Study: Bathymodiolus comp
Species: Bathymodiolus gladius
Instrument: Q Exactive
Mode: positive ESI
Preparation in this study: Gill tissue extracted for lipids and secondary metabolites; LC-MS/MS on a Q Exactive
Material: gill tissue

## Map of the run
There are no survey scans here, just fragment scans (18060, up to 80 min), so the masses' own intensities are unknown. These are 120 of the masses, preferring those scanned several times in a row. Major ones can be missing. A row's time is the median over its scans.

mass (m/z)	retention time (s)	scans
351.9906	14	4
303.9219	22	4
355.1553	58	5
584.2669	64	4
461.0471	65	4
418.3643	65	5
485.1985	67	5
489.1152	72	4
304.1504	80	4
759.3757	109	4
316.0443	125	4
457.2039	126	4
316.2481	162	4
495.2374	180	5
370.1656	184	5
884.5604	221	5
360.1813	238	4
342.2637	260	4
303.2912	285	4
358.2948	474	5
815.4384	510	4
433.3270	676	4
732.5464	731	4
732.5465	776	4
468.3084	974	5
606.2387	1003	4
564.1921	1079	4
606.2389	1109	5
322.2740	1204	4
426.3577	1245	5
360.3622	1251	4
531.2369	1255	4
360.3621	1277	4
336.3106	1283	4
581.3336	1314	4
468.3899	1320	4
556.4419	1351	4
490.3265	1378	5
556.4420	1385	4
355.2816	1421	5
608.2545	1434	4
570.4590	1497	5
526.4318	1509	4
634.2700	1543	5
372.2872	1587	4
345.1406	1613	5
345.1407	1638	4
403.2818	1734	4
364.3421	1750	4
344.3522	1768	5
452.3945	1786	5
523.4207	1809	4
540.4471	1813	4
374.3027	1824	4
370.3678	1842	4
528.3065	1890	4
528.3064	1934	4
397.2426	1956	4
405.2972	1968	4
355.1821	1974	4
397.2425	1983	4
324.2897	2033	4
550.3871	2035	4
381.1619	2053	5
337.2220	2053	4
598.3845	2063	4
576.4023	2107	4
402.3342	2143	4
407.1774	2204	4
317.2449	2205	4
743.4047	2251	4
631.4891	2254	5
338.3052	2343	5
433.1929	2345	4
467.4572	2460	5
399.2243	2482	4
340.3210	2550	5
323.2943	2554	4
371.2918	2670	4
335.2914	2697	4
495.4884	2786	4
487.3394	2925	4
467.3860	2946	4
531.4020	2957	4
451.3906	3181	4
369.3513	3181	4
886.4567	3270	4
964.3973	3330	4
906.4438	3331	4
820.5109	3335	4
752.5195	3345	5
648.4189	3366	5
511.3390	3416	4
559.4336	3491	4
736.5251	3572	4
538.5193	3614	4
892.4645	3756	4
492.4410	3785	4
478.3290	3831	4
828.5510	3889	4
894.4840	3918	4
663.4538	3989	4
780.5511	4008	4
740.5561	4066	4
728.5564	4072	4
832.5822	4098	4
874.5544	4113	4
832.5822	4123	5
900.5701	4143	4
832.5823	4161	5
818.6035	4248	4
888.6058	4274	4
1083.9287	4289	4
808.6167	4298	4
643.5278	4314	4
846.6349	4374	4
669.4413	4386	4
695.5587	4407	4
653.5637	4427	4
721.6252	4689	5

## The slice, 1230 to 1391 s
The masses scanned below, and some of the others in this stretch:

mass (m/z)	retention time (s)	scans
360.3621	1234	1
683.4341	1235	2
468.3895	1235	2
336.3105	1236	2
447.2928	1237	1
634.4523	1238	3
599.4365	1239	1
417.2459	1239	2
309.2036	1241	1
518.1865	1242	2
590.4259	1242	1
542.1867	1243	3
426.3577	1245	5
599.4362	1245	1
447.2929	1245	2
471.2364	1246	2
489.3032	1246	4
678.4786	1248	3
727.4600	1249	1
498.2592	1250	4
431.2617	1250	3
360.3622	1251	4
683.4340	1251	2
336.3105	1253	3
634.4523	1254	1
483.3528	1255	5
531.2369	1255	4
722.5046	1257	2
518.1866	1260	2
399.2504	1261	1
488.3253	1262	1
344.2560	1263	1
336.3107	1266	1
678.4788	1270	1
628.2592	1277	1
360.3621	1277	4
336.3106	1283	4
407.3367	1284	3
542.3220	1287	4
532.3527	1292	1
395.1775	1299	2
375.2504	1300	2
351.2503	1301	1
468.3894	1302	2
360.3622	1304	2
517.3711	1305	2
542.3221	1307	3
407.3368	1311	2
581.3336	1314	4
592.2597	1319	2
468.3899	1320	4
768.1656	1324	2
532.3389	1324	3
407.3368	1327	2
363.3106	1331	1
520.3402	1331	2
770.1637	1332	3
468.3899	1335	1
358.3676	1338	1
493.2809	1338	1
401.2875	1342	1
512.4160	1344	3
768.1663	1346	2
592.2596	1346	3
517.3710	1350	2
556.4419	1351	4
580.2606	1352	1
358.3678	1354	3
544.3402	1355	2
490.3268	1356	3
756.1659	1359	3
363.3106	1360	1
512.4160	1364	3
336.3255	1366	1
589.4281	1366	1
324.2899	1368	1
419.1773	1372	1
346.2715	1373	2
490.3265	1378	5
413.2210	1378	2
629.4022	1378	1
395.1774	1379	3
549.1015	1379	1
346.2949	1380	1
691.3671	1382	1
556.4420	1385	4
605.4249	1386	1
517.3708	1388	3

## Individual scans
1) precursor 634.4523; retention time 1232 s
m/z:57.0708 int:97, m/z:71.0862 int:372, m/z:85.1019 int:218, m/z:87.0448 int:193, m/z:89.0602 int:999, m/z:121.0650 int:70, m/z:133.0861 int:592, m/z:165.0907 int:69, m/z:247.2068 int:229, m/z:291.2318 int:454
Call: Tentatively Nonoxynol-9, CCCCCCCCCc1ccc(OCCOCCOCCOCCOCCOCCOCCOCCOCCO)cc1 (C33H60O10, [M+NH4]+). (p = 0.52).
Candidates for C33H60O10 [M+NH4]+, with the chance of each: Nonoxynol-9, CCCCCCCCCc1ccc(OCCOCCOCCOCCOCCOCCOCCOCCOCCO)cc1 0.52 | CCCCCCC(C)(C)c1ccc(OCCOCCOCCOCCOCCOCCOCCOCCOCCO)cc1 0.08 | CCC(C)CC(C)(CC)c1ccc(OCCOCCOCCOCCOCCOCCOCCOCCOCCO)cc1 0.06 | CCC(C)CCC(CC)c1ccc(OCCOCCOCCOCCOCCOCCOCCOCCOCCO)cc1 0.06 | not listed 0.28
Assigned peaks: m/z 57.0708 C4H9+ | m/z 71.0862 C5H11+ | m/z 85.1019 C6H13+ | m/z 87.0448 C4H7O2+ | m/z 89.0602 C4H9O2+ | m/z 121.0650 C8H9O+ | m/z 133.0861 C6H13O3+ | m/z 165.0907 C10H13O2+ | m/z 247.2068 C17H27O+ | m/z 291.2318 C19H31O2+

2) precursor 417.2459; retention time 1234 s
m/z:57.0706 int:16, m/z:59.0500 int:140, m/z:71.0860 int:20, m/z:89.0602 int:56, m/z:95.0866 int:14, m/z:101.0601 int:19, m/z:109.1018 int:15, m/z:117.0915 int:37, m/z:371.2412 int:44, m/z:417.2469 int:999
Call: Precursor loses CH2O2 to 371.2412. Fragments with one fitting formula: 117.0915 C6H13O2+, 109.1018 C8H13+, 101.0601 C5H9O2+, 89.0602 C4H9O2+, 71.0860 C5H11+. Possible markers: 89.0602 (polyethylene glycol unit). Formula: undetermined. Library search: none.

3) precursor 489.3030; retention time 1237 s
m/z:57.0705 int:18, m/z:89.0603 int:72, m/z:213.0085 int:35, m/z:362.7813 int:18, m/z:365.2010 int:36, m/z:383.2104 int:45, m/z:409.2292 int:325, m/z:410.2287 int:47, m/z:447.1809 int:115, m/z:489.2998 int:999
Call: Fragments with one fitting formula: 89.0603 C4H9O2+, 57.0705 C4H9+. Possible markers: 89.0603 (polyethylene glycol unit). Formula: undetermined. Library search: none.

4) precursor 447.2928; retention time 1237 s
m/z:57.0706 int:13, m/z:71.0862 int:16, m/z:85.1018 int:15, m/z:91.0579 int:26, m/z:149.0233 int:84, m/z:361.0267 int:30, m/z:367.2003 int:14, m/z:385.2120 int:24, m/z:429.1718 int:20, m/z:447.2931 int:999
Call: Ion formula C21H44NaO8+; adduct and structure open. This ion alone may not settle the call.

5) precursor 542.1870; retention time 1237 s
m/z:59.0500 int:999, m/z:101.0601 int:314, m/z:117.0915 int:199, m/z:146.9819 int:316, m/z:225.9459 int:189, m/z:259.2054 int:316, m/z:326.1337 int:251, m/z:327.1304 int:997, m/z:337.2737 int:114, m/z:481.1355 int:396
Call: Fragments with one fitting formula: 117.0915 C6H13O2+, 101.0601 C5H9O2+. Formula: undetermined. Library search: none.

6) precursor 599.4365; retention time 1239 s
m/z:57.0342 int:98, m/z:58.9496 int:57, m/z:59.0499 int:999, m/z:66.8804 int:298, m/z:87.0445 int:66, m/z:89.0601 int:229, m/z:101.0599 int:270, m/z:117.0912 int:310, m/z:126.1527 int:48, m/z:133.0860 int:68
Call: [M+H]+ of C30H62O11; a weak lead is CC(O)COC(C)COC(C)COC(C)COC(C)COCC(C)OCC(C)OCC(C)OCC(C)OCC(C)O or something close to it. (p = 0.52).
Assigned peaks: m/z 57.0342 C3H5O+ | m/z 59.0499 C3H7O+ | m/z 87.0445 C4H7O2+ | m/z 89.0601 C4H9O2+ | m/z 101.0599 C5H9O2+ | m/z 117.0912 C6H13O2+ | m/z 133.0860 C6H13O3+

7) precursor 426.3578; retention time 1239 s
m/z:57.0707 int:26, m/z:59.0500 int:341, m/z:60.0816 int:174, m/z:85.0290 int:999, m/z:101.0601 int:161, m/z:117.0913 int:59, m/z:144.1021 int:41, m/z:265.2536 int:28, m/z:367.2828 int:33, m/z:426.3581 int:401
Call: Ion formula C25H48NO4+; adduct and structure open. (p = 1.00). Likely class: Fatty Acyls.
Assigned peaks: m/z 59.0500 C3H7O+ | m/z 60.0816 C3H10N+ | m/z 85.0290 C4H5O2+ | m/z 101.0601 C5H9O2+ | m/z 117.0913 C6H13O2+ | m/z 144.1021 C7H14NO2+ | m/z 426.3581 C25H48NO4+ (precursor)

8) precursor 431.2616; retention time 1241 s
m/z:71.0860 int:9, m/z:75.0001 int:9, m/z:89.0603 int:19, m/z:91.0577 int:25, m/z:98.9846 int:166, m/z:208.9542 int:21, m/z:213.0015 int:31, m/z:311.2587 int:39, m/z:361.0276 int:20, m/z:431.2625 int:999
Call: Ion C20H40NaO8+, likely [M+Na]+ of C20H40O8; structure open. (p = 0.89). Likely class: Carboxylic acids and derivatives. This ion alone may not settle the call.
Assigned peaks: m/z 71.0860 C5H11+ | m/z 89.0603 C4H9O2+ | m/z 311.2587 C19H35O3+ | m/z 431.2625 C20H40NaO8+ (precursor)

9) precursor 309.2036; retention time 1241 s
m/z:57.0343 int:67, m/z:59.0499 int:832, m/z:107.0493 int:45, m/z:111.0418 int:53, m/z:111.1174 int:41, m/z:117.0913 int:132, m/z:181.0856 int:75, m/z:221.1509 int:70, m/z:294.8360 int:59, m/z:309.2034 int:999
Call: Tentatively 2,2,4-Trimethyl-1,3-pentadienol diisobutyrate, CC(C)C(=O)OCC(C)(C)C(OC(=O)C(C)C)C(C)C (C16H30O4, [M+Na]+). (p = 0.52).
Candidates for C16H30O4 [M+Na]+, with the chance of each: 2,2,4-Trimethyl-1,3-pentadienol diisobutyrate, CC(C)C(=O)OCC(C)(C)C(OC(=O)C(C)C)C(C)C 0.52 | not listed 0.48
Assigned peaks: m/z 57.0343 C3H5O+ | m/z 59.0499 C3H7O+ | m/z 107.0493 C7H7O+ | m/z 111.0418 C4H8NaO2+ | m/z 111.1174 C8H15+ | m/z 117.0913 C6H13O2+ | m/z 309.2034 C16H30NaO4+ (precursor)

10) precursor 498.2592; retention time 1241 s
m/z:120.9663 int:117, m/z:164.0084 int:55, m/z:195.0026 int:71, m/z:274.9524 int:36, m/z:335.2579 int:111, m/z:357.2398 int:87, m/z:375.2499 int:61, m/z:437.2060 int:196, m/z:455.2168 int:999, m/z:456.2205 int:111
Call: Ion formula C23H42NNaO7P+; adduct and structure open.

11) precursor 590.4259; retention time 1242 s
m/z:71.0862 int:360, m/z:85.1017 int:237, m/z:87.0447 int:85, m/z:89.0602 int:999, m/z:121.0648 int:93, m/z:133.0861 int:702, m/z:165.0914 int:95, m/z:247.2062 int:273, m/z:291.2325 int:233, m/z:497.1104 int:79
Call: [M+NH4]+ of C31H56O9; a weak lead is CCCCCCCCCc1ccc(OCCOCCOCCOCCOCCOCCOCCOCCO)cc1 or something close to it. (p = 0.53). Likely class: Phenol ethers.
Candidates for C31H56O9 [M+NH4]+, with the chance of each: CCCCCCCCCc1ccc(OCCOCCOCCOCCOCCOCCOCCOCCO)cc1 0.42 | CCCCCCC(C)(C)c1ccc(OCCOCCOCCOCCOCCOCCOCCOCCO)cc1 0.07 | CCC(C)CCC(CC)c1ccc(OCCOCCOCCOCCOCCOCCOCCOCCO)cc1 0.03 | not listed 0.48
Assigned peaks: m/z 71.0862 C5H11+ | m/z 85.1017 C6H13+ | m/z 87.0447 C4H7O2+ | m/z 121.0648 C8H9O+ | m/z 165.0914 C10H13O2+ | m/z 247.2062 C17H27O+ | m/z 291.2325 C19H31O2+

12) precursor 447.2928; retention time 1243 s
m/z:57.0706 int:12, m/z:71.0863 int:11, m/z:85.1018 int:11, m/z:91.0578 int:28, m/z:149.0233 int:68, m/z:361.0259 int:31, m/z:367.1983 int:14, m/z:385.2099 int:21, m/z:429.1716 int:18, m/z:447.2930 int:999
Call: Ion formula C21H44NaO8+; adduct and structure open. This ion alone may not settle the call.

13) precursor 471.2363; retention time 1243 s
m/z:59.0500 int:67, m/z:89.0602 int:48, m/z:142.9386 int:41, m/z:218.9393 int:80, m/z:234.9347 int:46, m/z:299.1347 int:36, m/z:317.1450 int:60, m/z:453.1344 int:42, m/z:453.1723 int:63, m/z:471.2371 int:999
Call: Fragments with one fitting formula: 89.0602 C4H9O2+. Possible markers: 89.0602 (polyethylene glycol unit). Formula: undetermined. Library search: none.

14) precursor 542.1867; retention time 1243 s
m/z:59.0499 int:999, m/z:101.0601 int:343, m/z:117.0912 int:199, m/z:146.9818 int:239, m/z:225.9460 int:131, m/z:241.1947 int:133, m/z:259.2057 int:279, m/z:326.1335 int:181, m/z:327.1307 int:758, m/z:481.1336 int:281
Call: Fragments with one fitting formula: 117.0912 C6H13O2+, 101.0601 C5H9O2+. Formula: undetermined. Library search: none.

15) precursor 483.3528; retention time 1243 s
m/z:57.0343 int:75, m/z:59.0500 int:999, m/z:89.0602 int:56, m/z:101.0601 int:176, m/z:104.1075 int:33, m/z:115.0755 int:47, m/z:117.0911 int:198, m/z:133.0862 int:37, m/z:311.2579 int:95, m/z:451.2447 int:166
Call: Tentatively PPG (8), CC(O)COC(C)COC(C)COC(C)COC(C)COC(C)COC(C)COC(C)CO (C24H50O9, [M+H]+). (p = 0.57). Likely class: Organooxygen compounds.
Candidates for C24H50O9 [M+H]+, with the chance of each: PPG (8), CC(O)COC(C)COC(C)COC(C)COC(C)COC(C)COC(C)COC(C)CO 0.57 | not listed 0.43
Assigned peaks: m/z 57.0343 C3H5O+ | m/z 59.0500 C3H7O+ | m/z 89.0602 C4H9O2+ | m/z 101.0601 C5H9O2+ | m/z 115.0755 C6H11O2+ | m/z 117.0911 C6H13O2+

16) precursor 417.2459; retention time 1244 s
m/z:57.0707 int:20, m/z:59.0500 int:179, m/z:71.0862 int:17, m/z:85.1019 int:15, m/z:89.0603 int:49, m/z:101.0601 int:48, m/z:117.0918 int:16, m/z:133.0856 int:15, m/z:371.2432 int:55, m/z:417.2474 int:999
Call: Fragments with one fitting formula: 117.0918 C6H13O2+, 101.0601 C5H9O2+, 89.0603 C4H9O2+, 85.1019 C6H13+, 71.0862 C5H11+. Possible markers: 89.0603 (polyethylene glycol unit). Formula: undetermined. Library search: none.

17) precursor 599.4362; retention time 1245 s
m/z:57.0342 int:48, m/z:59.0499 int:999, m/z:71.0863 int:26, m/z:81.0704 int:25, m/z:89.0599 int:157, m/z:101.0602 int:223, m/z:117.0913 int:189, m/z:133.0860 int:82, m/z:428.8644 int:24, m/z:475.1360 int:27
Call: [M+H]+ of C30H62O11; a weak lead is CC(O)COC(C)COC(C)COC(C)COC(C)COCC(C)OCC(C)OCC(C)OCC(C)OCC(C)O or something close to it. (p = 0.52). Likely class: Organooxygen compounds.
Assigned peaks: m/z 57.0342 C3H5O+ | m/z 59.0499 C3H7O+ | m/z 89.0599 C4H9O2+ | m/z 101.0602 C5H9O2+ | m/z 117.0913 C6H13O2+ | m/z 133.0860 C6H13O3+

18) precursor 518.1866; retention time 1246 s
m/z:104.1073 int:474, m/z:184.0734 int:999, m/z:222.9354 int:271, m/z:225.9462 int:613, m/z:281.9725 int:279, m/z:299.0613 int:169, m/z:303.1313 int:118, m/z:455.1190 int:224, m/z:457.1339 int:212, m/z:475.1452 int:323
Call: Fragments with one fitting formula: 104.1073 C5H14NO+. Possible markers: 104.1073 (choline). Formula: undetermined. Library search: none.

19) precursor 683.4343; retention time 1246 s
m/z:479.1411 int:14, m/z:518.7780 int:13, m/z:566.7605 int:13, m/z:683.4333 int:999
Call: Ion formula C35H64NaO11+; adduct and structure open. This ion alone may not settle the call.

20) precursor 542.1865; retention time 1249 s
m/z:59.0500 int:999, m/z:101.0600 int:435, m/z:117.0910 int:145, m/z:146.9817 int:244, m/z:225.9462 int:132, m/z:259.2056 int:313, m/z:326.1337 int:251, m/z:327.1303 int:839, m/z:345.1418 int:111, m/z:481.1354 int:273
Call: Fragments with one fitting formula: 117.0910 C6H13O2+, 101.0600 C5H9O2+. Formula: undetermined. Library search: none.

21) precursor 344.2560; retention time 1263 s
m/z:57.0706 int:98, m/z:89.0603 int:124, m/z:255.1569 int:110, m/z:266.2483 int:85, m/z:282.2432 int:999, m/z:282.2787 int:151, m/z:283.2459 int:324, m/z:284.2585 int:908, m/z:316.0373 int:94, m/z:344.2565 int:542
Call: Fragments with one fitting formula: 89.0603 C4H9O2+. Formula: undetermined. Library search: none.

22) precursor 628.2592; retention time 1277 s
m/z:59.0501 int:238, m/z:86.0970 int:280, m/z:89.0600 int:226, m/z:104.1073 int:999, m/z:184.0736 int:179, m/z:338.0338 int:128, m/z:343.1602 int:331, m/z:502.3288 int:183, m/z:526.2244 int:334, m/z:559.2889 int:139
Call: Fragments with one fitting formula: 104.1073 C5H14NO+, 89.0600 C4H9O2+, 86.0970 C5H12N+. Possible markers: 104.1073 (choline), 89.0600 (polyethylene glycol unit). Formula: undetermined. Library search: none.

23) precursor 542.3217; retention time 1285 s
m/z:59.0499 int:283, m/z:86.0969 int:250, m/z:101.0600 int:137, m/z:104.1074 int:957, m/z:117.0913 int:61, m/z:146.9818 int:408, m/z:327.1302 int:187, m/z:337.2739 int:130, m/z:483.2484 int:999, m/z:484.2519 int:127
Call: Ion C26H50NNaO7P+, likely [M+Na]+ of C26H50NO7P; structure open. (p = 0.96). Likely class: Glycerophospholipids.
Assigned peaks: m/z 59.0499 C3H7O+ | m/z 86.0969 C5H12N+ | m/z 101.0600 C5H9O2+ | m/z 104.1074 C5H14NO+ | m/z 117.0913 C6H13O2+ | m/z 146.9818 C2H5NaO4P+ | m/z 337.2739 C21H37O3+ | m/z 483.2484 C23H41NaO7P+ (loss of C3H9N)

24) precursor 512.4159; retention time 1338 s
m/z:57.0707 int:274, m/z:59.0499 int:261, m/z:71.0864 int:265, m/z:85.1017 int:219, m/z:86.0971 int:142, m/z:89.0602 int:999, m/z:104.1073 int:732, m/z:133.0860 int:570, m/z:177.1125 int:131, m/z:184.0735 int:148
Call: Ion formula C26H58NO8+; adduct and structure open. (p = 0.92). Likely class: Organooxygen compounds.
Assigned peaks: m/z 57.0707 C4H9+ | m/z 59.0499 C3H7O+ | m/z 71.0864 C5H11+ | m/z 85.1017 C6H13+ | m/z 89.0602 C4H9O2+ | m/z 133.0860 C6H13O3+ | m/z 177.1125 C8H17O4+

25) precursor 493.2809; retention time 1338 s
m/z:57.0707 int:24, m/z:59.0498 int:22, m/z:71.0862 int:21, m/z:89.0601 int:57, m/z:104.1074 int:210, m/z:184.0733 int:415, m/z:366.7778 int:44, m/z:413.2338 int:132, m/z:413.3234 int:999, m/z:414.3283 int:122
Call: Fragments with one fitting formula: 104.1074 C5H14NO+, 89.0601 C4H9O2+. Possible markers: 104.1074 (choline). Formula: undetermined. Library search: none.

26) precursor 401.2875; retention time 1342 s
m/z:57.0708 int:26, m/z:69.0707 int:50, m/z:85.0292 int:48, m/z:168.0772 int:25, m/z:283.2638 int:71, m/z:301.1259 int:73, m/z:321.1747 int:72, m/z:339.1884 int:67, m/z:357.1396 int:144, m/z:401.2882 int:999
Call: Fragments with one fitting formula: 168.0772 C7H10N3O2+. Formula: undetermined. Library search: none.

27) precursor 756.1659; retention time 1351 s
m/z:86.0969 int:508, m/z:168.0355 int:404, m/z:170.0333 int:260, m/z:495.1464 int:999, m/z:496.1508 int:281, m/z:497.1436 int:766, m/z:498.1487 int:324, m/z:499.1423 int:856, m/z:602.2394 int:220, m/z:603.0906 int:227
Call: Fragments with one fitting formula: 86.0969 C5H12N+. Possible markers: 86.0969 (leucine or isoleucine immonium). Formula: undetermined. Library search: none.

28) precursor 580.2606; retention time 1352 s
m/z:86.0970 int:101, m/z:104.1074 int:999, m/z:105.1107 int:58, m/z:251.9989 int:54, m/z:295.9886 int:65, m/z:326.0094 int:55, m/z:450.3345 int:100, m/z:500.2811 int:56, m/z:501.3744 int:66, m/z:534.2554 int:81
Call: Formula candidates: C25H42NO14+ 0.73. Under C25H42NO14+: fragments: 534.2554 C24H40NO12+, 295.9886 C7H6NO12+, 251.9989 C6H6NO10+, 104.1074 C5H14NO+, 86.0970 C5H12N+. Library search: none.

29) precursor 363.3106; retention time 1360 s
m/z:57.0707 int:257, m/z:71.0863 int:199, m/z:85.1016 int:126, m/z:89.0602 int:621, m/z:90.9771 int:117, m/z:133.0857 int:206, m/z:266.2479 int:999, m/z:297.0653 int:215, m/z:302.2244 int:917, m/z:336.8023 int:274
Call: Ion formula C20H43O5+; adduct and structure open. Much of the strong signal is not assigned to this ion.

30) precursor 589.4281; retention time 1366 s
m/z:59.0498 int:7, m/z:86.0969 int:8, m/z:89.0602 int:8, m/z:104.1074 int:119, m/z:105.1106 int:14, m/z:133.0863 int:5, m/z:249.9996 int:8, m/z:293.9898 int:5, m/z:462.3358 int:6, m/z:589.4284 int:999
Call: Fragments with one fitting formula: 104.1074 C5H14NO+, 89.0602 C4H9O2+, 86.0969 C5H12N+. Possible markers: 104.1074 (choline). Formula: undetermined. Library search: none.

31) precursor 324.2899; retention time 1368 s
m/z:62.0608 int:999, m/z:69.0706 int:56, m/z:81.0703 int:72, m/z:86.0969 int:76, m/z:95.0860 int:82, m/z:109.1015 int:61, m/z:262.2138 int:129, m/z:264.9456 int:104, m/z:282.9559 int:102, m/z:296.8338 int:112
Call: Fragments are those of a N-acylethanolamine. Mass fits NAE 18:2, C20H37NO2, as [M+H]+.
Assigned peaks: m/z 62.0608 C2H8NO+ | m/z 69.0706 C5H9+ | m/z 81.0703 C6H9+ | m/z 95.0860 C7H11+ | m/z 109.1015 C8H13+

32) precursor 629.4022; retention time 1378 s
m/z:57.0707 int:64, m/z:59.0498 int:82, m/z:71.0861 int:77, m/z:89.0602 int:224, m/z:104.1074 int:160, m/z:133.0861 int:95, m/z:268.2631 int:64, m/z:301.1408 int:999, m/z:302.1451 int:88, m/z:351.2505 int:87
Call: Fragments with one fitting formula: 133.0861 C6H13O3+, 104.1074 C5H14NO+, 89.0602 C4H9O2+, 71.0861 C5H11+. Possible markers: 104.1074 (choline), 89.0602 (polyethylene glycol unit). Formula: undetermined. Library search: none.

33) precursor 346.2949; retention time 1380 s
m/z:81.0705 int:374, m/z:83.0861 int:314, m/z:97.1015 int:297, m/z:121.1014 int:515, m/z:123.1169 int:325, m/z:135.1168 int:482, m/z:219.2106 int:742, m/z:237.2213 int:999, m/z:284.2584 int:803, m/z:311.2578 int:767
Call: Ion formula C19H40NO4+; adduct and structure open. (p = 1.00). Likely class: Glycerolipids.
Assigned peaks: m/z 81.0705 C6H9+ | m/z 83.0861 C6H11+ | m/z 97.1015 C7H13+ | m/z 121.1014 C9H13+ | m/z 123.1169 C9H15+ | m/z 135.1168 C10H15+ | m/z 219.2106 C16H27+ | m/z 237.2213 C16H29O+ | m/z 284.2584 C17H34NO2+ (loss of C2H6O2)

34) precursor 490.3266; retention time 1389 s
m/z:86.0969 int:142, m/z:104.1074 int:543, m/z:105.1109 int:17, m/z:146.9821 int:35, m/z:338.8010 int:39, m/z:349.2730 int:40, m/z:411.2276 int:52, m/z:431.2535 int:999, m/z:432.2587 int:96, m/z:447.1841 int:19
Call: Probably LPC O-15:0, C23H50NO6P, as [M+Na]+. (p = 0.71).
Assigned peaks: m/z 86.0969 C5H12N+ | m/z 104.1074 C5H14NO+ | m/z 431.2535 C20H41NaO6P+ (loss of C3H9N)

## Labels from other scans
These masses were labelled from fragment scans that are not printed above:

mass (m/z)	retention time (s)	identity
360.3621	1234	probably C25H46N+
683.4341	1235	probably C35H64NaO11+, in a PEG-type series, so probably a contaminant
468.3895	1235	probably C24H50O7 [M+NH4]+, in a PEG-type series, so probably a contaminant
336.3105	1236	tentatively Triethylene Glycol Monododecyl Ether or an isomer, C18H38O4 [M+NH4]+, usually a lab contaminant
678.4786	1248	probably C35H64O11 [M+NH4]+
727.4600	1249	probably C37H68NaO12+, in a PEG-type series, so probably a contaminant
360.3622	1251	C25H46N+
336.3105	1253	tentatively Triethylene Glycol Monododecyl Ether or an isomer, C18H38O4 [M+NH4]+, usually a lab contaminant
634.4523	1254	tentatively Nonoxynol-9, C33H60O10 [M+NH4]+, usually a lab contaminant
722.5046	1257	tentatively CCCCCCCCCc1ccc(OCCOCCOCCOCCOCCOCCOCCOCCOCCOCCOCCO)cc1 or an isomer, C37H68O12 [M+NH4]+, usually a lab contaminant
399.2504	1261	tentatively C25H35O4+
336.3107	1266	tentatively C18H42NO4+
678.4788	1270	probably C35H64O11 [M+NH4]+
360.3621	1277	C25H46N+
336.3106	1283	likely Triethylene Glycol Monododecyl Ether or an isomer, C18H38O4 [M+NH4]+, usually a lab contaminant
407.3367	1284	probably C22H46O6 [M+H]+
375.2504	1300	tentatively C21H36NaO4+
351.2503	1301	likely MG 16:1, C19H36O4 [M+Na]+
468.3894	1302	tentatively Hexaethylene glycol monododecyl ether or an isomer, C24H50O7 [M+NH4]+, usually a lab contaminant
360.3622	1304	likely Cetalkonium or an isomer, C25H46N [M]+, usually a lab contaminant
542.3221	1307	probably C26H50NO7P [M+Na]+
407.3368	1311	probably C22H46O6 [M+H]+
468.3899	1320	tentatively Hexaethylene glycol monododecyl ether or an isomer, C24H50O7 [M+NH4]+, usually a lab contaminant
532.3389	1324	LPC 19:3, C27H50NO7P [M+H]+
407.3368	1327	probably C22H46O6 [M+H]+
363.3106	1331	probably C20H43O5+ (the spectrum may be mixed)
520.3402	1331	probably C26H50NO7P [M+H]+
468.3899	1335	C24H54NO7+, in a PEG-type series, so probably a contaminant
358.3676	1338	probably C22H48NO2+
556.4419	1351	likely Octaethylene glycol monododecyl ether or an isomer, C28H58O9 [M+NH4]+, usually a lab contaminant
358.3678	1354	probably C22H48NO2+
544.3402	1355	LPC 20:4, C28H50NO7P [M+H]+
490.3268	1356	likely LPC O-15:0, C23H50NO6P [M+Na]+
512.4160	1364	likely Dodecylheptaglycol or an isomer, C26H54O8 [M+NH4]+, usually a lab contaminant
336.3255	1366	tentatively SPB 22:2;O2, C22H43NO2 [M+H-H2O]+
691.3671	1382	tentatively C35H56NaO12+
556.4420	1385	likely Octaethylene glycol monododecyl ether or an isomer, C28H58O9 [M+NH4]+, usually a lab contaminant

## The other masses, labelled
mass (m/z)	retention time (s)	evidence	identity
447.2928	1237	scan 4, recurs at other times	probably C21H44NaO8+ (perhaps background, or a peak's tail)
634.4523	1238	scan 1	tentatively Nonoxynol-9, C33H60O10 [M+NH4]+, usually a lab contaminant
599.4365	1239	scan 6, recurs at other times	tentatively CC(O)COC(C)COC(C)COC(C)COC(C)COCC(C)OCC(C)OCC(C)OCC(C)OCC(C)O or an isomer, C30H62O11 [M+H]+, usually a lab contaminant (perhaps background, or a peak's tail)
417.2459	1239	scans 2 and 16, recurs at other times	unknown (perhaps background, or a peak's tail)
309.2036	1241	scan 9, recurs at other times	tentatively 2,2,4-Trimethyl-1,3-pentadienol diisobutyrate, C16H30O4 [M+Na]+, usually a lab contaminant (perhaps background, or a peak's tail)
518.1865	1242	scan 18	unknown
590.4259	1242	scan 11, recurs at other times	tentatively CCCCCCCCCc1ccc(OCCOCCOCCOCCOCCOCCOCCOCCO)cc1 or an isomer, C31H56O9 [M+NH4]+, usually a lab contaminant (perhaps background, or a peak's tail)
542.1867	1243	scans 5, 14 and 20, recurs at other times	unknown (perhaps background, or a peak's tail)
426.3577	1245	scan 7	C25H48NO4+
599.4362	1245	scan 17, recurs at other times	tentatively CC(O)COC(C)COC(C)COC(C)COC(C)COCC(C)OCC(C)OCC(C)OCC(C)OCC(C)O or an isomer, C30H62O11 [M+H]+, usually a lab contaminant (perhaps background, or a peak's tail)
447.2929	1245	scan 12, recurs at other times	probably C21H44NaO8+ (perhaps background, or a peak's tail)
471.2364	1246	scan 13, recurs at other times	unknown (perhaps background, or a peak's tail)
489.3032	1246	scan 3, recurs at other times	unknown (perhaps background, or a peak's tail)
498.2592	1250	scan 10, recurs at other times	probably C23H42NNaO7P+ (perhaps background, or a peak's tail)
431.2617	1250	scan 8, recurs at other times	probably C20H40O8 [M+Na]+ (perhaps background, or a peak's tail)
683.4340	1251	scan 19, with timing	probably [M+Na]+ of the molecule that gives 678.4786 (C35H64O11)
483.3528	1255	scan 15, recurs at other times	tentatively PPG (8), C24H50O9 [M+H]+, usually a lab contaminant (perhaps background, or a peak's tail)
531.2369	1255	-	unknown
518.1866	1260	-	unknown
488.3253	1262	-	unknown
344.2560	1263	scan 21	unknown
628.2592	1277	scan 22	unknown
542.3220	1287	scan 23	probably C26H50NO7P [M+Na]+
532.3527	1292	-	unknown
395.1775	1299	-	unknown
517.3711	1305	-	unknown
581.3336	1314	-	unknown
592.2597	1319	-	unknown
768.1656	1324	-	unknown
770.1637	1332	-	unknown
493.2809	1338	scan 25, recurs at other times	unknown (perhaps background, or a peak's tail)
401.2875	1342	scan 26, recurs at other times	unknown (perhaps background, or a peak's tail)
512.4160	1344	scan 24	C26H58NO8+, in a PEG-type series, so probably a contaminant
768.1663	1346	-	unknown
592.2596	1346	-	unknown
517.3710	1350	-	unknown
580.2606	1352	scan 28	unknown
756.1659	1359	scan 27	unknown
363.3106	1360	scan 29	probably C20H43O5+ (the spectrum may be mixed)
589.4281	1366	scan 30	unknown
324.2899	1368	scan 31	NAE 18:2, C20H37NO2 [M+H]+
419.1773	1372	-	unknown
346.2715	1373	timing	probably [M+Na]+ of the molecule that gives 324.2899 (NAE 18:2)
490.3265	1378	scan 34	likely LPC O-15:0, C23H50NO6P [M+Na]+
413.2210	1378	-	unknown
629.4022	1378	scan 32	unknown
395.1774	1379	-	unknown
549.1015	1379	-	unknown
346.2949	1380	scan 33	C19H40NO4+
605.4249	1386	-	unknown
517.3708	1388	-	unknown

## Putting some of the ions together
- At 1248 s, 2 masses probably come from one molecule, C35H64O11: 678.4786 [M+NH4]+ and 683.4340 [M+Na]+.
- At 1368 s, 2 masses probably come from one molecule, NAE 18:2 (C20H37NO2): 324.2899 [M+H]+ and 346.2715 [M+Na]+.